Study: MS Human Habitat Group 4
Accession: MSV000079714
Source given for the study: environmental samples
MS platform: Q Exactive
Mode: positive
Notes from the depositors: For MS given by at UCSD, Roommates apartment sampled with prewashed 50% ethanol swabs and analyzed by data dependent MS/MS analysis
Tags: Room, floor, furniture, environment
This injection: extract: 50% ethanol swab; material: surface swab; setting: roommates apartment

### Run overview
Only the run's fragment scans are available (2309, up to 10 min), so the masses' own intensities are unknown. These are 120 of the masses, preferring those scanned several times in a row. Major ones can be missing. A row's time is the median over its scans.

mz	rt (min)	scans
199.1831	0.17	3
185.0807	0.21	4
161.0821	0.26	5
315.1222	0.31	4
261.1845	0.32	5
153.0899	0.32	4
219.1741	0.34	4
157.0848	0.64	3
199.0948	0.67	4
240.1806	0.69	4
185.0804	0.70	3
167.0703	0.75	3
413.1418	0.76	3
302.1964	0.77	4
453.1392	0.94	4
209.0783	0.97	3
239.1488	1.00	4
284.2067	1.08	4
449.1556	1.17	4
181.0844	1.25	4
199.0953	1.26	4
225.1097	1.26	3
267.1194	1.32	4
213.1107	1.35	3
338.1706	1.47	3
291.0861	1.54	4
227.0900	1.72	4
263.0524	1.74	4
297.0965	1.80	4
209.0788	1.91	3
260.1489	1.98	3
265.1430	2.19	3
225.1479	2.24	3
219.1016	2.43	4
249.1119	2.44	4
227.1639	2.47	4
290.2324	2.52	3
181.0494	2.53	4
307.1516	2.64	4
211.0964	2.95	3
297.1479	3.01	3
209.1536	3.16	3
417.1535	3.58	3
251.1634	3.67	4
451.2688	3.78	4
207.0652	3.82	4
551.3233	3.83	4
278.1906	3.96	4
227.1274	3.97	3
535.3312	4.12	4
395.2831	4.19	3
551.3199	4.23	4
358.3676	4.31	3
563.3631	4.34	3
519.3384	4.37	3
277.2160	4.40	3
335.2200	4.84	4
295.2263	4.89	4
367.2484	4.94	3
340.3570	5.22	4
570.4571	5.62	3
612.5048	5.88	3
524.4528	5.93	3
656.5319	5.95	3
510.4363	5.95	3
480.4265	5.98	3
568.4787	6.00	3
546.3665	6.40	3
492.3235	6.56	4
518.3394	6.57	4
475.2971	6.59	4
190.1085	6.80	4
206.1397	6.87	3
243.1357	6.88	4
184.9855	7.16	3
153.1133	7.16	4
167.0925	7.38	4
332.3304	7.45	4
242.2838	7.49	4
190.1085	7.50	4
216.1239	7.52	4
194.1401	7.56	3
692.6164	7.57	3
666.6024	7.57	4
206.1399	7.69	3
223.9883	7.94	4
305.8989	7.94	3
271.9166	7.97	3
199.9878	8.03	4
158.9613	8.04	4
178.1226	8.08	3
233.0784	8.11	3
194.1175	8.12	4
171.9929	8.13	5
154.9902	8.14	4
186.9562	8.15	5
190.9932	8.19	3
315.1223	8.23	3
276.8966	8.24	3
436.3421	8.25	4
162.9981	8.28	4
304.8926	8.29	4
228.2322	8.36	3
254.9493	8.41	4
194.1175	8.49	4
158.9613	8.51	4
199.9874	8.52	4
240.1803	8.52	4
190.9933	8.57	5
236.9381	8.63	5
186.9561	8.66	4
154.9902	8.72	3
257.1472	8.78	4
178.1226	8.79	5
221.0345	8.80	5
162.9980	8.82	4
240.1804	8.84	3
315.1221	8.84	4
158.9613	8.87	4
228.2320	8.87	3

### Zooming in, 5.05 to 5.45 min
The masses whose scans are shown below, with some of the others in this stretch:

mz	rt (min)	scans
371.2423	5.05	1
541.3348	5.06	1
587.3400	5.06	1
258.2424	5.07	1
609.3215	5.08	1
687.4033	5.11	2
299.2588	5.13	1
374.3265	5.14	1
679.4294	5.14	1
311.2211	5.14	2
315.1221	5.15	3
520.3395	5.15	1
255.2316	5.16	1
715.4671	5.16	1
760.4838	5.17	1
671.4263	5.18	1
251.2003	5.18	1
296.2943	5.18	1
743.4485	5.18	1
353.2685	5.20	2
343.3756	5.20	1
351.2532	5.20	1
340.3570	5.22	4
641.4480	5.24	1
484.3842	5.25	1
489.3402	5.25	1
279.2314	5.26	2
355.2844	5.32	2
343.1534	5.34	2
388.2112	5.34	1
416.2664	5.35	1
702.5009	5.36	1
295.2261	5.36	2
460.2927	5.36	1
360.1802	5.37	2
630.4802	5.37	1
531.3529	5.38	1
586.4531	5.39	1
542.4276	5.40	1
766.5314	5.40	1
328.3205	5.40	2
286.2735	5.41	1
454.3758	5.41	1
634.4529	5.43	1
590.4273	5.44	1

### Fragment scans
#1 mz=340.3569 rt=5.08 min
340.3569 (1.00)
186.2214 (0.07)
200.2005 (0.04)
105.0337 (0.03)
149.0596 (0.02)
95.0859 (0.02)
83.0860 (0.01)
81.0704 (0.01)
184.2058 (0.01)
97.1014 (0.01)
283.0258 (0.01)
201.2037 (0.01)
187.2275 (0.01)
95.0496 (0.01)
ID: Ion C22H46NO+, likely [M]+ of C22H46NO; structure open. (p = 0.77).
Structure candidates for C22H46NO [M]+, most likely first: 0.20 CCCCCCCCCC[N+](C)(C)CCCCCCCCC(C)=O (in silico); 0.80 other
Peaks: 81.0704: C6H9+; 83.0860: C6H11+; 95.0859: C7H11+; 97.1014: C7H13+; 184.2058: C12H26N+; 186.2214: C12H28N+; 200.2005: C12H26NO+; 340.3569: C22H46NO+ precursor

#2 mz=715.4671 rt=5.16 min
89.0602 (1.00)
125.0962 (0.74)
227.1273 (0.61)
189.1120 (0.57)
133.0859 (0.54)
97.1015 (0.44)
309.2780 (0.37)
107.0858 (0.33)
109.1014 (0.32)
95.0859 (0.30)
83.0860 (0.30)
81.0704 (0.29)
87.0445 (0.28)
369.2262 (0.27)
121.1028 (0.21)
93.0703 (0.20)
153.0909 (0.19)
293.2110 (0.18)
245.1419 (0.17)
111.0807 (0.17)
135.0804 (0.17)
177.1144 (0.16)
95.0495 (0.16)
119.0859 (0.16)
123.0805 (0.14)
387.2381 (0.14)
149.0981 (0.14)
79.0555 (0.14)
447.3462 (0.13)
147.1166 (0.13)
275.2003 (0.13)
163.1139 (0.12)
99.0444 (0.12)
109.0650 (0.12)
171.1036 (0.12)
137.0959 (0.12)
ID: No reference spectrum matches. Formula: undetermined. Fragments with one fitting formula: 147.1166 C11H15+, 135.0804 C9H11O+, 133.0859 C6H13O3+, 119.0859 C9H11+, 111.0807 C7H11O+, 109.1014 C8H13+, 109.0650 C7H9O+, 107.0858 C8H11+, 99.0444 C5H7O2+, 97.1015 C7H13+, 95.0859 C7H11+, 95.0495 C6H7O+, 93.0703 C7H9+, 89.0602 C4H9O2+, 87.0445 C4H7O2+, 83.0860 C6H11+, 81.0704 C6H9+. Commonly read as 133.0859 (polyethylene glycol unit), 89.0602 (polyethylene glycol unit), though other structures fit.

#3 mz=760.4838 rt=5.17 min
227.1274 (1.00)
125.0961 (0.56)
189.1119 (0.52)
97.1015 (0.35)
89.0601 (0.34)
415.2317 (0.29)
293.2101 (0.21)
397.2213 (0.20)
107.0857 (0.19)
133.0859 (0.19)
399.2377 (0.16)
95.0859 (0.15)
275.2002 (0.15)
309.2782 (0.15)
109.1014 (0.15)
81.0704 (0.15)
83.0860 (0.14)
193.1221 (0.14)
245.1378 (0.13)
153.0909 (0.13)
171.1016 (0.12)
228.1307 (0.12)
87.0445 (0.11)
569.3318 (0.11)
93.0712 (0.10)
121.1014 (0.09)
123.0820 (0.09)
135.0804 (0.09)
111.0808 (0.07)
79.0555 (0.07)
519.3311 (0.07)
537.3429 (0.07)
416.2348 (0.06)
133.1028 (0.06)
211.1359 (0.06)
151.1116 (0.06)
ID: Ion C39H70NO13+, likely [M+NH4]+ of C39H66O13; structure open. (p = 0.96).
Peaks: 81.0704: C6H9+; 83.0860: C6H11+; 87.0445: C4H7O2+; 89.0601: C4H9O2+; 95.0859: C7H11+; 97.1015: C7H13+; 107.0857: C8H11+; 109.1014: C8H13+; 111.0808: C7H11O+; 121.1014: C9H13+; 133.0859: C6H13O3+; 135.0804: C9H11O+; 151.1116: C10H15O+; 153.0909: C9H13O2+; 171.1016: C9H15O3+; 189.1119: C9H17O4+; 193.1221: C12H17O2+; 227.1274: C12H19O4+; 245.1378: C12H21O5+; 275.2002: C18H27O2+; 309.2782: C20H37O2+; 397.2213: C21H33O7+; 399.2377: C21H35O7+; 415.2317: C21H35O8+; 537.3429: C30H49O8+; 569.3318: C30H49O10+

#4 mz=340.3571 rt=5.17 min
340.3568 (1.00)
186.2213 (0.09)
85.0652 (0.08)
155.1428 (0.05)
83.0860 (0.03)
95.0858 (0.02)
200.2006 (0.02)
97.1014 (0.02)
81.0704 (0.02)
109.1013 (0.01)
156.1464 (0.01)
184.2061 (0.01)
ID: Ion C22H46NO+, likely [M]+ of C22H46NO; structure open. (p = 0.88).
Structure candidates for C22H46NO [M]+, most likely first: 0.19 CCCCCCCCCC[N+](C)(C)CCCCCCCCC(C)=O (in silico); 0.81 other
Peaks: 81.0704: C6H9+; 83.0860: C6H11+; 85.0652: C5H9O+; 95.0858: C7H11+; 97.1014: C7H13+; 109.1013: C8H13+; 155.1428: C10H19O+; 184.2061: C12H26N+; 186.2213: C12H28N+; 200.2006: C12H26NO+; 340.3568: C22H46NO+ precursor

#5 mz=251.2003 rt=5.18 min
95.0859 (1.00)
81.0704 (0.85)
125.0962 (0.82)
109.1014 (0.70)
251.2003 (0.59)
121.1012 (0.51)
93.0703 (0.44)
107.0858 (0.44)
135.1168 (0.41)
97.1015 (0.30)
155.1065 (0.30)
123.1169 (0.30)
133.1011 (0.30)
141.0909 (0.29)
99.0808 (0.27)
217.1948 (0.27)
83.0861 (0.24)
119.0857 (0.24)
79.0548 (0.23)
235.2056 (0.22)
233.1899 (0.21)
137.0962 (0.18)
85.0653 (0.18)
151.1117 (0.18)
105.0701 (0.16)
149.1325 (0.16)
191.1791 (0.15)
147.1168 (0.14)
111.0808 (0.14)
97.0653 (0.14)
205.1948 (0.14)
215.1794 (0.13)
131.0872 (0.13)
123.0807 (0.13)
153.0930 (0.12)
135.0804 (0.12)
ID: The ion is C16H27O2+. (p = 1.00).
Peaks: 79.0548: C6H7+; 81.0704: C6H9+; 83.0861: C6H11+; 85.0653: C5H9O+; 93.0703: C7H9+; 95.0859: C7H11+; 97.0653: C6H9O+; 97.1015: C7H13+; 99.0808: C6H11O+; 105.0701: C8H9+; 107.0858: C8H11+; 109.1014: C8H13+; 111.0808: C7H11O+; 119.0857: C9H11+; 121.1012: C9H13+; 123.1169: C9H15+; 133.1011: C10H13+; 135.0804: C9H11O+; 135.1168: C10H15+; 137.0962: C9H13O+; 141.0909: C8H13O2+; 147.1168: C11H15+; 149.1325: C11H17+; 151.1117: C10H15O+; 155.1065: C9H15O2+; 191.1791: C14H23+; 205.1948: C15H25+; 215.1794: C16H23+; 233.1899: C16H25O+; 251.2003: C16H27O2+ precursor

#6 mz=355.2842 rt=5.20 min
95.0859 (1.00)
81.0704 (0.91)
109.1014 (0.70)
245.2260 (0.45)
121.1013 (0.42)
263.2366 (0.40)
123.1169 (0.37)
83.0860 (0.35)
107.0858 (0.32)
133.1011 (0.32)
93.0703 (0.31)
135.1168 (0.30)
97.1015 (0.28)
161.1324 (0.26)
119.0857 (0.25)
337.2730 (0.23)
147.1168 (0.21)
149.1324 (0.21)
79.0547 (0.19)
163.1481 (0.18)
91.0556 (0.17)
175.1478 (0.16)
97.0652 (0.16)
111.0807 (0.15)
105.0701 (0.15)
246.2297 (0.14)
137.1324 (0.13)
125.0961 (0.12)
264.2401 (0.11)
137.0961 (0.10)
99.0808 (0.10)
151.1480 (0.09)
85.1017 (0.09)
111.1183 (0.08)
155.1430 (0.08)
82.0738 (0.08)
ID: Ion C21H39O4+, likely [M+H]+ of C21H38O4; structure open. (p = 0.95).
Peaks: 79.0547: C6H7+; 81.0704: C6H9+; 83.0860: C6H11+; 85.1017: C6H13+; 93.0703: C7H9+; 95.0859: C7H11+; 97.0652: C6H9O+; 97.1015: C7H13+; 99.0808: C6H11O+; 105.0701: C8H9+; 107.0858: C8H11+; 109.1014: C8H13+; 111.0807: C7H11O+; 119.0857: C9H11+; 121.1013: C9H13+; 123.1169: C9H15+; 133.1011: C10H13+; 135.1168: C10H15+; 137.0961: C9H13O+; 137.1324: C10H17+; 147.1168: C11H15+; 149.1324: C11H17+; 151.1480: C11H19+; 155.1430: C10H19O+; 161.1324: C12H17+; 163.1481: C12H19+; 175.1478: C13H19+; 245.2260: C18H29+; 263.2366: C18H31O+; 337.2730: C21H37O3+

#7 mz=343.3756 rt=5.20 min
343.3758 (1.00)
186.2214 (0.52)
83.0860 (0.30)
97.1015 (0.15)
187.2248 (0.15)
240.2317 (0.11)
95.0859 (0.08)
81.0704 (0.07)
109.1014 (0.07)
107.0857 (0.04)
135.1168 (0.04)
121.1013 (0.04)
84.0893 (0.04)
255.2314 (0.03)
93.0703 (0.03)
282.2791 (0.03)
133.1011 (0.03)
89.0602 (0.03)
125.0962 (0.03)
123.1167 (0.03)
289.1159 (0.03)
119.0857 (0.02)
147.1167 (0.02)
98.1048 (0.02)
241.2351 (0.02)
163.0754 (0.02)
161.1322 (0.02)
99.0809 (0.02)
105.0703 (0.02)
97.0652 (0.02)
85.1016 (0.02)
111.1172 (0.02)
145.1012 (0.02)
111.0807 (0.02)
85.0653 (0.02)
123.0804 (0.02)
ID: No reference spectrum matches. Formula: undetermined. Fragments with one fitting formula: 135.1168 C10H15+, 133.1011 C10H13+, 123.1167 C9H15+, 121.1013 C9H13+, 109.1014 C8H13+, 107.0857 C8H11+, 97.1015 C7H13+, 95.0859 C7H11+, 93.0703 C7H9+, 89.0602 C4H9O2+, 83.0860 C6H11+, 81.0704 C6H9+.

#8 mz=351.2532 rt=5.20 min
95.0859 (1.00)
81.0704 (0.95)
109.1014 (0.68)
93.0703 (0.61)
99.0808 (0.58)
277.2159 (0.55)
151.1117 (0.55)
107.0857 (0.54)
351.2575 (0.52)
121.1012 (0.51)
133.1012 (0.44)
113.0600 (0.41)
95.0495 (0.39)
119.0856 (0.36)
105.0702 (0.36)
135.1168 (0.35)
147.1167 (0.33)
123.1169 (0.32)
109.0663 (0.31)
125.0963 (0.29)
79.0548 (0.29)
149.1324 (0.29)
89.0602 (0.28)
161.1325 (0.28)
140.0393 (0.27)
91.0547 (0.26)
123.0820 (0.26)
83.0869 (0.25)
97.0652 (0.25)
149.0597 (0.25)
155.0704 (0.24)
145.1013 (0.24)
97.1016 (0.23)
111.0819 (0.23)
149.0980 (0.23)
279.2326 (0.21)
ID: The ion is C21H35O4+. (p = 1.00).
Peaks: 79.0548: C6H7+; 81.0704: C6H9+; 91.0547: C7H7+; 93.0703: C7H9+; 95.0495: C6H7O+; 95.0859: C7H11+; 97.0652: C6H9O+; 97.1016: C7H13+; 99.0808: C6H11O+; 105.0702: C8H9+; 107.0857: C8H11+; 109.1014: C8H13+; 113.0600: C6H9O2+; 119.0856: C9H11+; 121.1012: C9H13+; 123.1169: C9H15+; 133.1012: C10H13+; 135.1168: C10H15+; 145.1013: C11H13+; 147.1167: C11H15+; 149.0597: C9H9O2+; 149.1324: C11H17+; 151.1117: C10H15O+; 155.0704: C8H11O3+; 161.1325: C12H17+; 277.2159: C18H29O2+; 279.2326: C18H31O2+; 351.2575: C21H35O4+ precursor

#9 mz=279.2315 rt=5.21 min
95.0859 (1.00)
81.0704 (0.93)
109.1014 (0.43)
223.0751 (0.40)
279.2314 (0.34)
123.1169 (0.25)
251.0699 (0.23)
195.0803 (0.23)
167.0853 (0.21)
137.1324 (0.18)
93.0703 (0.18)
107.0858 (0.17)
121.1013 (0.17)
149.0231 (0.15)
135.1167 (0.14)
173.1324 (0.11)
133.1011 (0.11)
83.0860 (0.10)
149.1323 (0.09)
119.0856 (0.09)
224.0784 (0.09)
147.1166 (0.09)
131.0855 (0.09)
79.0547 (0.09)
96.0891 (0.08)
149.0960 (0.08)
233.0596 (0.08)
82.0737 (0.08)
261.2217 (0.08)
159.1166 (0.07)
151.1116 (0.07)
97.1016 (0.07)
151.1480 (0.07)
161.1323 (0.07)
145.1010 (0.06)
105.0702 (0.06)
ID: The ion is C18H31O2+. (p = 1.00).
Peaks: 79.0547: C6H7+; 81.0704: C6H9+; 83.0860: C6H11+; 93.0703: C7H9+; 95.0859: C7H11+; 97.1016: C7H13+; 105.0702: C8H9+; 107.0858: C8H11+; 109.1014: C8H13+; 119.0856: C9H11+; 121.1013: C9H13+; 123.1169: C9H15+; 131.0855: C10H11+; 133.1011: C10H13+; 135.1167: C10H15+; 137.1324: C10H17+; 145.1010: C11H13+; 147.1166: C11H15+; 149.0960: C10H13O+; 149.1323: C11H17+; 151.1116: C10H15O+; 151.1480: C11H19+; 161.1323: C12H17+; 261.2217: C18H29O+; 279.2314: C18H31O2+ precursor

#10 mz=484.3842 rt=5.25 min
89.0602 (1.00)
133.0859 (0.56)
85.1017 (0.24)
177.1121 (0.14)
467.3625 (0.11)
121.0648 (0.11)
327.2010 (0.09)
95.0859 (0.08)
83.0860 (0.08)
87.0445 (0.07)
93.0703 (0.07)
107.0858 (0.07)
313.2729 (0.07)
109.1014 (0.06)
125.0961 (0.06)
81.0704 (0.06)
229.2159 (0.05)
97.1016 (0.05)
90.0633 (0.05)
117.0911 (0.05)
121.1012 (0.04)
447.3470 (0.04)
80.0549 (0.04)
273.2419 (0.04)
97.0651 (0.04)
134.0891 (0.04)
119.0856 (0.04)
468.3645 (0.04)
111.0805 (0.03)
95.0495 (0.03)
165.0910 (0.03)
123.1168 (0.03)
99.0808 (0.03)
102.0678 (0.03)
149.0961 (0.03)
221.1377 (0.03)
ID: Ion C24H54NO8+, likely [M+NH4]+ of C24H50O8; structure open. (p = 0.97). Likely class: Organooxygen compounds.
Structure candidates for C24H50O8 [M+NH4]+, most likely first: 0.50 CCCCCCCCCCOCCOCCOCCOCCOCCOCCOCCO; 0.50 other
Peaks: 81.0704: C6H9+; 83.0860: C6H11+; 85.1017: C6H13+; 87.0445: C4H7O2+; 89.0602: C4H9O2+; 93.0703: C7H9+; 95.0859: C7H11+; 97.0651: C6H9O+; 97.1016: C7H13+; 107.0858: C8H11+; 109.1014: C8H13+; 117.0911: C6H13O2+; 121.0648: C8H9O+; 121.1012: C9H13+; 133.0859: C6H13O3+; 177.1121: C8H17O4+; 229.2159: C14H29O2+; 327.2010: C14H31O8+

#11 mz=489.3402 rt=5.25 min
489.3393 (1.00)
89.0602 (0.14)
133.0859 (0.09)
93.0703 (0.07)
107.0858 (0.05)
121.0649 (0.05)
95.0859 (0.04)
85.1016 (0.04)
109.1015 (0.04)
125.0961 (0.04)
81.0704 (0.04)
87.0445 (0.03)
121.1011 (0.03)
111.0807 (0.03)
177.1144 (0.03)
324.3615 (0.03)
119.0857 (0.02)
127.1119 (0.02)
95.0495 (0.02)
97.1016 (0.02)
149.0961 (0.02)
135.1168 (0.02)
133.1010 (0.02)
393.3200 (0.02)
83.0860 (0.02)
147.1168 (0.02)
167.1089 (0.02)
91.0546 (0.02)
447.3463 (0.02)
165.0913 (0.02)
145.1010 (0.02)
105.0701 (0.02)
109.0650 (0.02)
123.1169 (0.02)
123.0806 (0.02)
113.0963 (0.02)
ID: Comes out with scan 10, and the two masses fit one molecule, C24H50O8, as [M+NH4]+ there and [M+Na]+ here. So this ion is probably C24H50NaO8+.
Peaks: 81.0704: C6H9+; 83.0860: C6H11+; 85.1016: C6H13+; 87.0445: C4H7O2+; 89.0602: C4H9O2+; 91.0546: C7H7+; 93.0703: C7H9+; 95.0495: C6H7O+; 95.0859: C7H11+; 97.1016: C7H13+; 105.0701: C8H9+; 107.0858: C8H11+; 109.0650: C7H9O+; 109.1015: C8H13+; 111.0807: C7H11O+; 113.0963: C7H13O+; 119.0857: C9H11+; 121.0649: C8H9O+; 121.1011: C9H13+; 123.1169: C9H15+; 127.1119: C8H15O+; 133.0859: C6H13O3+; 133.1010: C10H13+; 135.1168: C10H15+; 145.1010: C11H13+; 147.1168: C11H15+; 149.0961: C10H13O+; 165.0913: C10H13O2+; 393.3200: C21H45O6+; 489.3393: C24H50NaO8+ precursor

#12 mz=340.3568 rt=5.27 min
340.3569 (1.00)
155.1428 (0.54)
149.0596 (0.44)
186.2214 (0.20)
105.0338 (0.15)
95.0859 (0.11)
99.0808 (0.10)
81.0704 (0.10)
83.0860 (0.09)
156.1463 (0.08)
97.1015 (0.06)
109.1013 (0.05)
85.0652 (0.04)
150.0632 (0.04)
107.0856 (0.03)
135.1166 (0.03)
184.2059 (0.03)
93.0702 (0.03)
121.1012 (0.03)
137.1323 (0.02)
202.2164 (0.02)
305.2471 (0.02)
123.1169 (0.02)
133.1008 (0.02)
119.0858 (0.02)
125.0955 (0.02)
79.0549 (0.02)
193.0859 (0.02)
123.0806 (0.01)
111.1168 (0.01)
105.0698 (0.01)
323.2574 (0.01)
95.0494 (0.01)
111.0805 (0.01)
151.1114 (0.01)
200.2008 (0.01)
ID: The ion is C22H46NO+. A better scan would help confirm this. (p = 0.91).
Peaks: 81.0704: C6H9+; 83.0860: C6H11+; 85.0652: C5H9O+; 93.0702: C7H9+; 95.0859: C7H11+; 97.1015: C7H13+; 99.0808: C6H11O+; 107.0856: C8H11+; 109.1013: C8H13+; 121.1012: C9H13+; 135.1166: C10H15+; 137.1323: C10H17+; 155.1428: C10H19O+; 184.2059: C12H26N+; 186.2214: C12H28N+; 202.2164: C12H28NO+; 340.3569: C22H46NO+ precursor

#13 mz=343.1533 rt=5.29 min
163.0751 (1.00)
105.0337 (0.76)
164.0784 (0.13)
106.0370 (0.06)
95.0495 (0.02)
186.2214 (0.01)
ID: [M+H]+ of C20H22O5; best candidate, uncertain: Di(propylene glycol) dibenzoate, CC(COCC(C)OC(=O)c1ccccc1)OC(=O)c1ccccc1. (p = 0.61). Likely class: Benzene and substituted derivatives.
Structure candidates for C20H22O5 [M+H]+, most likely first: 0.61 Di(propylene glycol) dibenzoate, CC(COCC(C)OC(=O)c1ccccc1)OC(=O)c1ccccc1; 0.11 2-(2-benzoyloxypropoxy)propyl benzoate, CC(COC(=O)c1ccccc1)OCC(C)OC(=O)c1ccccc1; 0.10 3-(3-benzoyloxypropoxy)propyl benzoate, O=C(OCCCOCCCOC(=O)c1ccccc1)c1ccccc1; 0.09 2-(1-benzoyloxypropan-2-yloxy)propyl benzoate, CC(COC(=O)c1ccccc1)OC(C)COC(=O)c1ccccc1; 0.09 other
Peaks: 105.0337: C7H5O+; 163.0751: C10H11O2+

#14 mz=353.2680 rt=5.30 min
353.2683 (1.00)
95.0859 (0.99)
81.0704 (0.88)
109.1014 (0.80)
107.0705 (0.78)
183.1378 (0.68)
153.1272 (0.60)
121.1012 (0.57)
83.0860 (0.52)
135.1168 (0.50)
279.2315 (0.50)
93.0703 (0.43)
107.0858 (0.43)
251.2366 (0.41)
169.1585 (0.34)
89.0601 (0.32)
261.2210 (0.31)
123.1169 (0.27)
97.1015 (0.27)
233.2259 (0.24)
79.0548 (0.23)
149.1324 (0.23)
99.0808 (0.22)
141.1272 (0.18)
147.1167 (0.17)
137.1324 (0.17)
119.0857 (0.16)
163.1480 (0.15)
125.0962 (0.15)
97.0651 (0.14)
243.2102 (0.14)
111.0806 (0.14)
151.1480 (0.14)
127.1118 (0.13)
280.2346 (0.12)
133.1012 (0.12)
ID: The ion is C21H37O4+. (p = 0.99).
Peaks: 79.0548: C6H7+; 81.0704: C6H9+; 83.0860: C6H11+; 93.0703: C7H9+; 95.0859: C7H11+; 97.0651: C6H9O+; 97.1015: C7H13+; 99.0808: C6H11O+; 107.0705: C4H11O3+; 107.0858: C8H11+; 109.1014: C8H13+; 111.0806: C7H11O+; 119.0857: C9H11+; 121.1012: C9H13+; 123.1169: C9H15+; 127.1118: C8H15O+; 133.1012: C10H13+; 135.1168: C10H15+; 137.1324: C10H17+; 141.1272: C9H17O+; 147.1167: C11H15+; 149.1324: C11H17+; 151.1480: C11H19+; 153.1272: C10H17O+; 163.1480: C12H19+; 169.1585: C11H21O+; 183.1378: C11H19O2+; 233.2259: C17H29+; 243.2102: C18H27+; 251.2366: C17H31O+; 261.2210: C18H29O+; 279.2315: C18H31O2+; 353.2683: C21H37O4+ precursor

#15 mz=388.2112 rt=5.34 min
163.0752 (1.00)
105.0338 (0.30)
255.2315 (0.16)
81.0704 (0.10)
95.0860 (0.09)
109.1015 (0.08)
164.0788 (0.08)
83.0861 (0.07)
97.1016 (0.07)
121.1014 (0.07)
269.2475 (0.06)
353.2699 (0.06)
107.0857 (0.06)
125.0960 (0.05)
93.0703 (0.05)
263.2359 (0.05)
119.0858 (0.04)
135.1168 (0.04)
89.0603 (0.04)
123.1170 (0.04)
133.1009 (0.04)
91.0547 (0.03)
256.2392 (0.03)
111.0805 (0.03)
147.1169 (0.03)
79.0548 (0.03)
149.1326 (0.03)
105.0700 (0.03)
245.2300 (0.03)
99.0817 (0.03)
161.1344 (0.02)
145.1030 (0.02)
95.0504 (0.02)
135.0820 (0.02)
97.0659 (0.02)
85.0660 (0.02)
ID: The ion is C22H30NO5+. (p = 0.98).
Peaks: 81.0704: C6H9+; 83.0861: C6H11+; 93.0703: C7H9+; 95.0860: C7H11+; 97.1016: C7H13+; 105.0338: C7H5O+; 107.0857: C8H11+; 109.1015: C8H13+; 119.0858: C9H11+; 121.1014: C9H13+; 135.1168: C10H15+; 163.0752: C10H11O2+

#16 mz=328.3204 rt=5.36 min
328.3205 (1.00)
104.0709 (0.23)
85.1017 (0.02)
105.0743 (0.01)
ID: The ion is C20H42NO2+. (p = 0.99).
Structure candidates for C20H41NO2 [M+H]+, most likely first: 0.43 carboxymethyl-hexadecyl-dimethylazanium, CCCCCCCCCCCCCCCC[N+](C)(C)CC(=O)[O-]; 0.57 other
Peaks: 85.1017: C6H13+; 104.0709: C4H10NO2+; 328.3205: C20H42NO2+ precursor

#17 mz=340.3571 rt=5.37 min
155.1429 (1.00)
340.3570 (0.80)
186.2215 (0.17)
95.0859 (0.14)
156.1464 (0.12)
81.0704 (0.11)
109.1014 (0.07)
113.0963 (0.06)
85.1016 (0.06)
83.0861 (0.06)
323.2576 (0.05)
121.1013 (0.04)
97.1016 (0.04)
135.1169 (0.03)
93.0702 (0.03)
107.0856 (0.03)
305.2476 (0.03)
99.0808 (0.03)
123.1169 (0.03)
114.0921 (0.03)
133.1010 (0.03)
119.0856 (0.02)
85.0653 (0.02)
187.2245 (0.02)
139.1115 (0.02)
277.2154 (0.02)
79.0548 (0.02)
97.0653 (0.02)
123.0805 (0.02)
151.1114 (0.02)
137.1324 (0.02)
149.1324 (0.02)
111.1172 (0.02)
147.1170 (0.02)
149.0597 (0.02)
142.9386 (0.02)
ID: The ion is C22H46NO+. (p = 1.00).
Peaks: 81.0704: C6H9+; 83.0861: C6H11+; 85.1016: C6H13+; 95.0859: C7H11+; 109.1014: C8H13+; 113.0963: C7H13O+; 121.1013: C9H13+; 155.1429: C10H19O+; 186.2215: C12H28N+; 340.3570: C22H46NO+ precursor

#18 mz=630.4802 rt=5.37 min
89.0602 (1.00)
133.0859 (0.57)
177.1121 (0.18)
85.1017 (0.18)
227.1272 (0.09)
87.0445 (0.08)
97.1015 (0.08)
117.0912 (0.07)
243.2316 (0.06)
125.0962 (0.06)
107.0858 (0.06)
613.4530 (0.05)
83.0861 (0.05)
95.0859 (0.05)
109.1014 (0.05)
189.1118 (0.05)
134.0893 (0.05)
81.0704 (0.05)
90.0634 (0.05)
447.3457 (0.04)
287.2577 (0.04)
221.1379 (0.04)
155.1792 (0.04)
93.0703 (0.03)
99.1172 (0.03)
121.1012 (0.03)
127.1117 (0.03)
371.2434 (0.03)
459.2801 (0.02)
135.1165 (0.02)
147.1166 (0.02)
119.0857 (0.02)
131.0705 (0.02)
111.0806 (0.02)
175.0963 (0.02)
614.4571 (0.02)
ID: Ion formula probably C31H68NO11+. (p = 0.78). Likely class: Organooxygen compounds.
Peaks: 81.0704: C6H9+; 83.0861: C6H11+; 85.1017: C6H13+; 87.0445: C4H7O2+; 89.0602: C4H9O2+; 95.0859: C7H11+; 97.1015: C7H13+; 107.0858: C8H11+; 109.1014: C8H13+; 117.0912: C6H13O2+; 133.0859: C6H13O3+; 177.1121: C8H17O4+; 189.1118: C9H17O4+; 227.1272: C12H19O4+; 243.2316: C15H31O2+; 613.4530: C31H65O11+

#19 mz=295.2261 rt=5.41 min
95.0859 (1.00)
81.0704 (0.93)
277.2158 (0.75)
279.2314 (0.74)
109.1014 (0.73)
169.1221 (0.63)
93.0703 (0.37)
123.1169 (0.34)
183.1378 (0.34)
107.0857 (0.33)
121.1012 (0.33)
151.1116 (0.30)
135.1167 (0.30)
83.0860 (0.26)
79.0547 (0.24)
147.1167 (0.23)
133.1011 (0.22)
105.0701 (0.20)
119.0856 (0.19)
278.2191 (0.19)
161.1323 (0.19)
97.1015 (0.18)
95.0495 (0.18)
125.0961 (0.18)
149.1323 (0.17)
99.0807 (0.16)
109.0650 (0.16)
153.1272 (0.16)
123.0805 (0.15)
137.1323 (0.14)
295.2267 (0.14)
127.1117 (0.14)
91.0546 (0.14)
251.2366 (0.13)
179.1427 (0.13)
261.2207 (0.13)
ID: Ion C18H31O3+, likely [M+H]+ of C18H30O3; structure open. (p = 0.87).
Peaks: 79.0547: C6H7+; 81.0704: C6H9+; 83.0860: C6H11+; 91.0546: C7H7+; 93.0703: C7H9+; 95.0495: C6H7O+; 95.0859: C7H11+; 97.1015: C7H13+; 99.0807: C6H11O+; 105.0701: C8H9+; 107.0857: C8H11+; 109.0650: C7H9O+; 109.1014: C8H13+; 119.0856: C9H11+; 121.1012: C9H13+; 123.1169: C9H15+; 127.1117: C8H15O+; 133.1011: C10H13+; 135.1167: C10H15+; 137.1323: C10H17+; 147.1167: C11H15+; 149.1323: C11H17+; 151.1116: C10H15O+; 153.1272: C10H17O+; 161.1323: C12H17+; 169.1221: C10H17O2+; 179.1427: C12H19O+; 183.1378: C11H19O2+; 251.2366: C17H31O+; 277.2158: C18H29O2+; 295.2267: C18H31O3+ precursor

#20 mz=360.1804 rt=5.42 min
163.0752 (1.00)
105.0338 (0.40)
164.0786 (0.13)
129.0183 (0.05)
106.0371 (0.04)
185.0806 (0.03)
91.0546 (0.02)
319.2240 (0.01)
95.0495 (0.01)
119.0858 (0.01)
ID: Appears at about the same time as scan 13, and the two masses fit one molecule, C20H22O5, as [M+H]+ there and [M+NH4]+ here. So this ion is probably C20H26NO5+.
Peaks: 105.0338: C7H5O+; 129.0183: C5H5O4+; 163.0752: C10H11O2+

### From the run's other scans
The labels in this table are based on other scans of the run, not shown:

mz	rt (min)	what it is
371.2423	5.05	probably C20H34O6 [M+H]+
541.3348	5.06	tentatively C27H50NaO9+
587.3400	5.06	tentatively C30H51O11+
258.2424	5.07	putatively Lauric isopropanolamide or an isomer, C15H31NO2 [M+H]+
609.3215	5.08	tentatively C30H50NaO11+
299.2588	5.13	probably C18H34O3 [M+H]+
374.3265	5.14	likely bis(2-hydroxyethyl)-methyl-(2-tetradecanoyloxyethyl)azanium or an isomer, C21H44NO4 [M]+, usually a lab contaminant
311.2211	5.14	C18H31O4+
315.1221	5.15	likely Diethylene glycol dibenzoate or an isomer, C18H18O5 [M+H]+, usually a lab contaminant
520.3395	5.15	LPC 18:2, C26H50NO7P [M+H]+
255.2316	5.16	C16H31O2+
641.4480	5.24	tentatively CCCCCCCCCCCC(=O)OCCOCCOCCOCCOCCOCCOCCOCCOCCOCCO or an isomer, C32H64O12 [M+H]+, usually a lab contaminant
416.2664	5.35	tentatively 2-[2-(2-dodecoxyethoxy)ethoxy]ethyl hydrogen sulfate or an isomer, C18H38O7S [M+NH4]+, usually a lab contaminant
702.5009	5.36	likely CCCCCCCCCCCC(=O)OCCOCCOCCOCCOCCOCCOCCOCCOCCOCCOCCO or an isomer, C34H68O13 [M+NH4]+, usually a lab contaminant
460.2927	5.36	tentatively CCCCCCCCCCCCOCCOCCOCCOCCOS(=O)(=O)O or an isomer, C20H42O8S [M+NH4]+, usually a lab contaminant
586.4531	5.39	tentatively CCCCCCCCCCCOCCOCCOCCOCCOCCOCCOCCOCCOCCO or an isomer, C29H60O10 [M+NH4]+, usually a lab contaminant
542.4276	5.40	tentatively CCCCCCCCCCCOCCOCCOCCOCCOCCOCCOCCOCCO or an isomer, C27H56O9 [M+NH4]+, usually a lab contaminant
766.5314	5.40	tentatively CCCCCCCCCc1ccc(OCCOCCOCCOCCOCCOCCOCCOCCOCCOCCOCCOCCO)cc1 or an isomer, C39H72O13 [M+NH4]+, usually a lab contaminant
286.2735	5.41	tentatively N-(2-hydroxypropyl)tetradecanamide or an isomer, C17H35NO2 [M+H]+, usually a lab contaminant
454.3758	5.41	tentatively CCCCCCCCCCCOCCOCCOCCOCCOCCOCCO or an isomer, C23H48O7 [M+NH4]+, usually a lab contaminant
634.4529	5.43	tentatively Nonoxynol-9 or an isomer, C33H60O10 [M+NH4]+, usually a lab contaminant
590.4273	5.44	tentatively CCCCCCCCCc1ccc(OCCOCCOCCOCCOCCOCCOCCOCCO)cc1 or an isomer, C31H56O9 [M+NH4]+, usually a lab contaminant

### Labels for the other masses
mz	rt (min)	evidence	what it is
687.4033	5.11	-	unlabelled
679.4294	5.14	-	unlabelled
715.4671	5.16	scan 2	unlabelled
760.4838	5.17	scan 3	probably C39H66O13 [M+NH4]+
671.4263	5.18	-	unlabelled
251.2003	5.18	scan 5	C16H27O2+
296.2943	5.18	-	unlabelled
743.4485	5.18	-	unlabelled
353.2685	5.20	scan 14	C21H37O4+
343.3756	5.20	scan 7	unlabelled
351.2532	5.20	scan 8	C21H35O4+
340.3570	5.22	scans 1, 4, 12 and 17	probably C22H46NO [M]+
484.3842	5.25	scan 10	probably C24H50O8 [M+NH4]+
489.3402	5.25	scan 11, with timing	probably [M+Na]+ of the molecule that gives 484.3842 (C24H50O8)
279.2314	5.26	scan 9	C18H31O2+
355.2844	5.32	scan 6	probably C21H38O4 [M+H]+
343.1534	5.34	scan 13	tentatively Di(propylene glycol) dibenzoate, C20H22O5 [M+H]+, usually a lab contaminant
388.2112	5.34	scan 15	C22H30NO5+
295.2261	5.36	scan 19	probably C18H30O3 [M+H]+
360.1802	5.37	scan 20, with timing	probably [M+NH4]+ of the molecule that gives 343.1534 (tentatively Di(propylene glycol) dibenzoate), usually a lab contaminant
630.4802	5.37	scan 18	tentatively C31H68NO11+
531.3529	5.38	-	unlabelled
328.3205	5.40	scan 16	C20H42NO2+

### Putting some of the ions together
- At 5.25 min, 2 masses probably come from one molecule, C24H50O8: 484.3842 [M+NH4]+ and 489.3402 [M+Na]+.
- At 5.34 min, 2 masses probably come from one molecule, tentatively Di(propylene glycol) dibenzoate (C20H22O5), usually a lab contaminant: 343.1534 [M+H]+ and 360.1802 [M+NH4]+.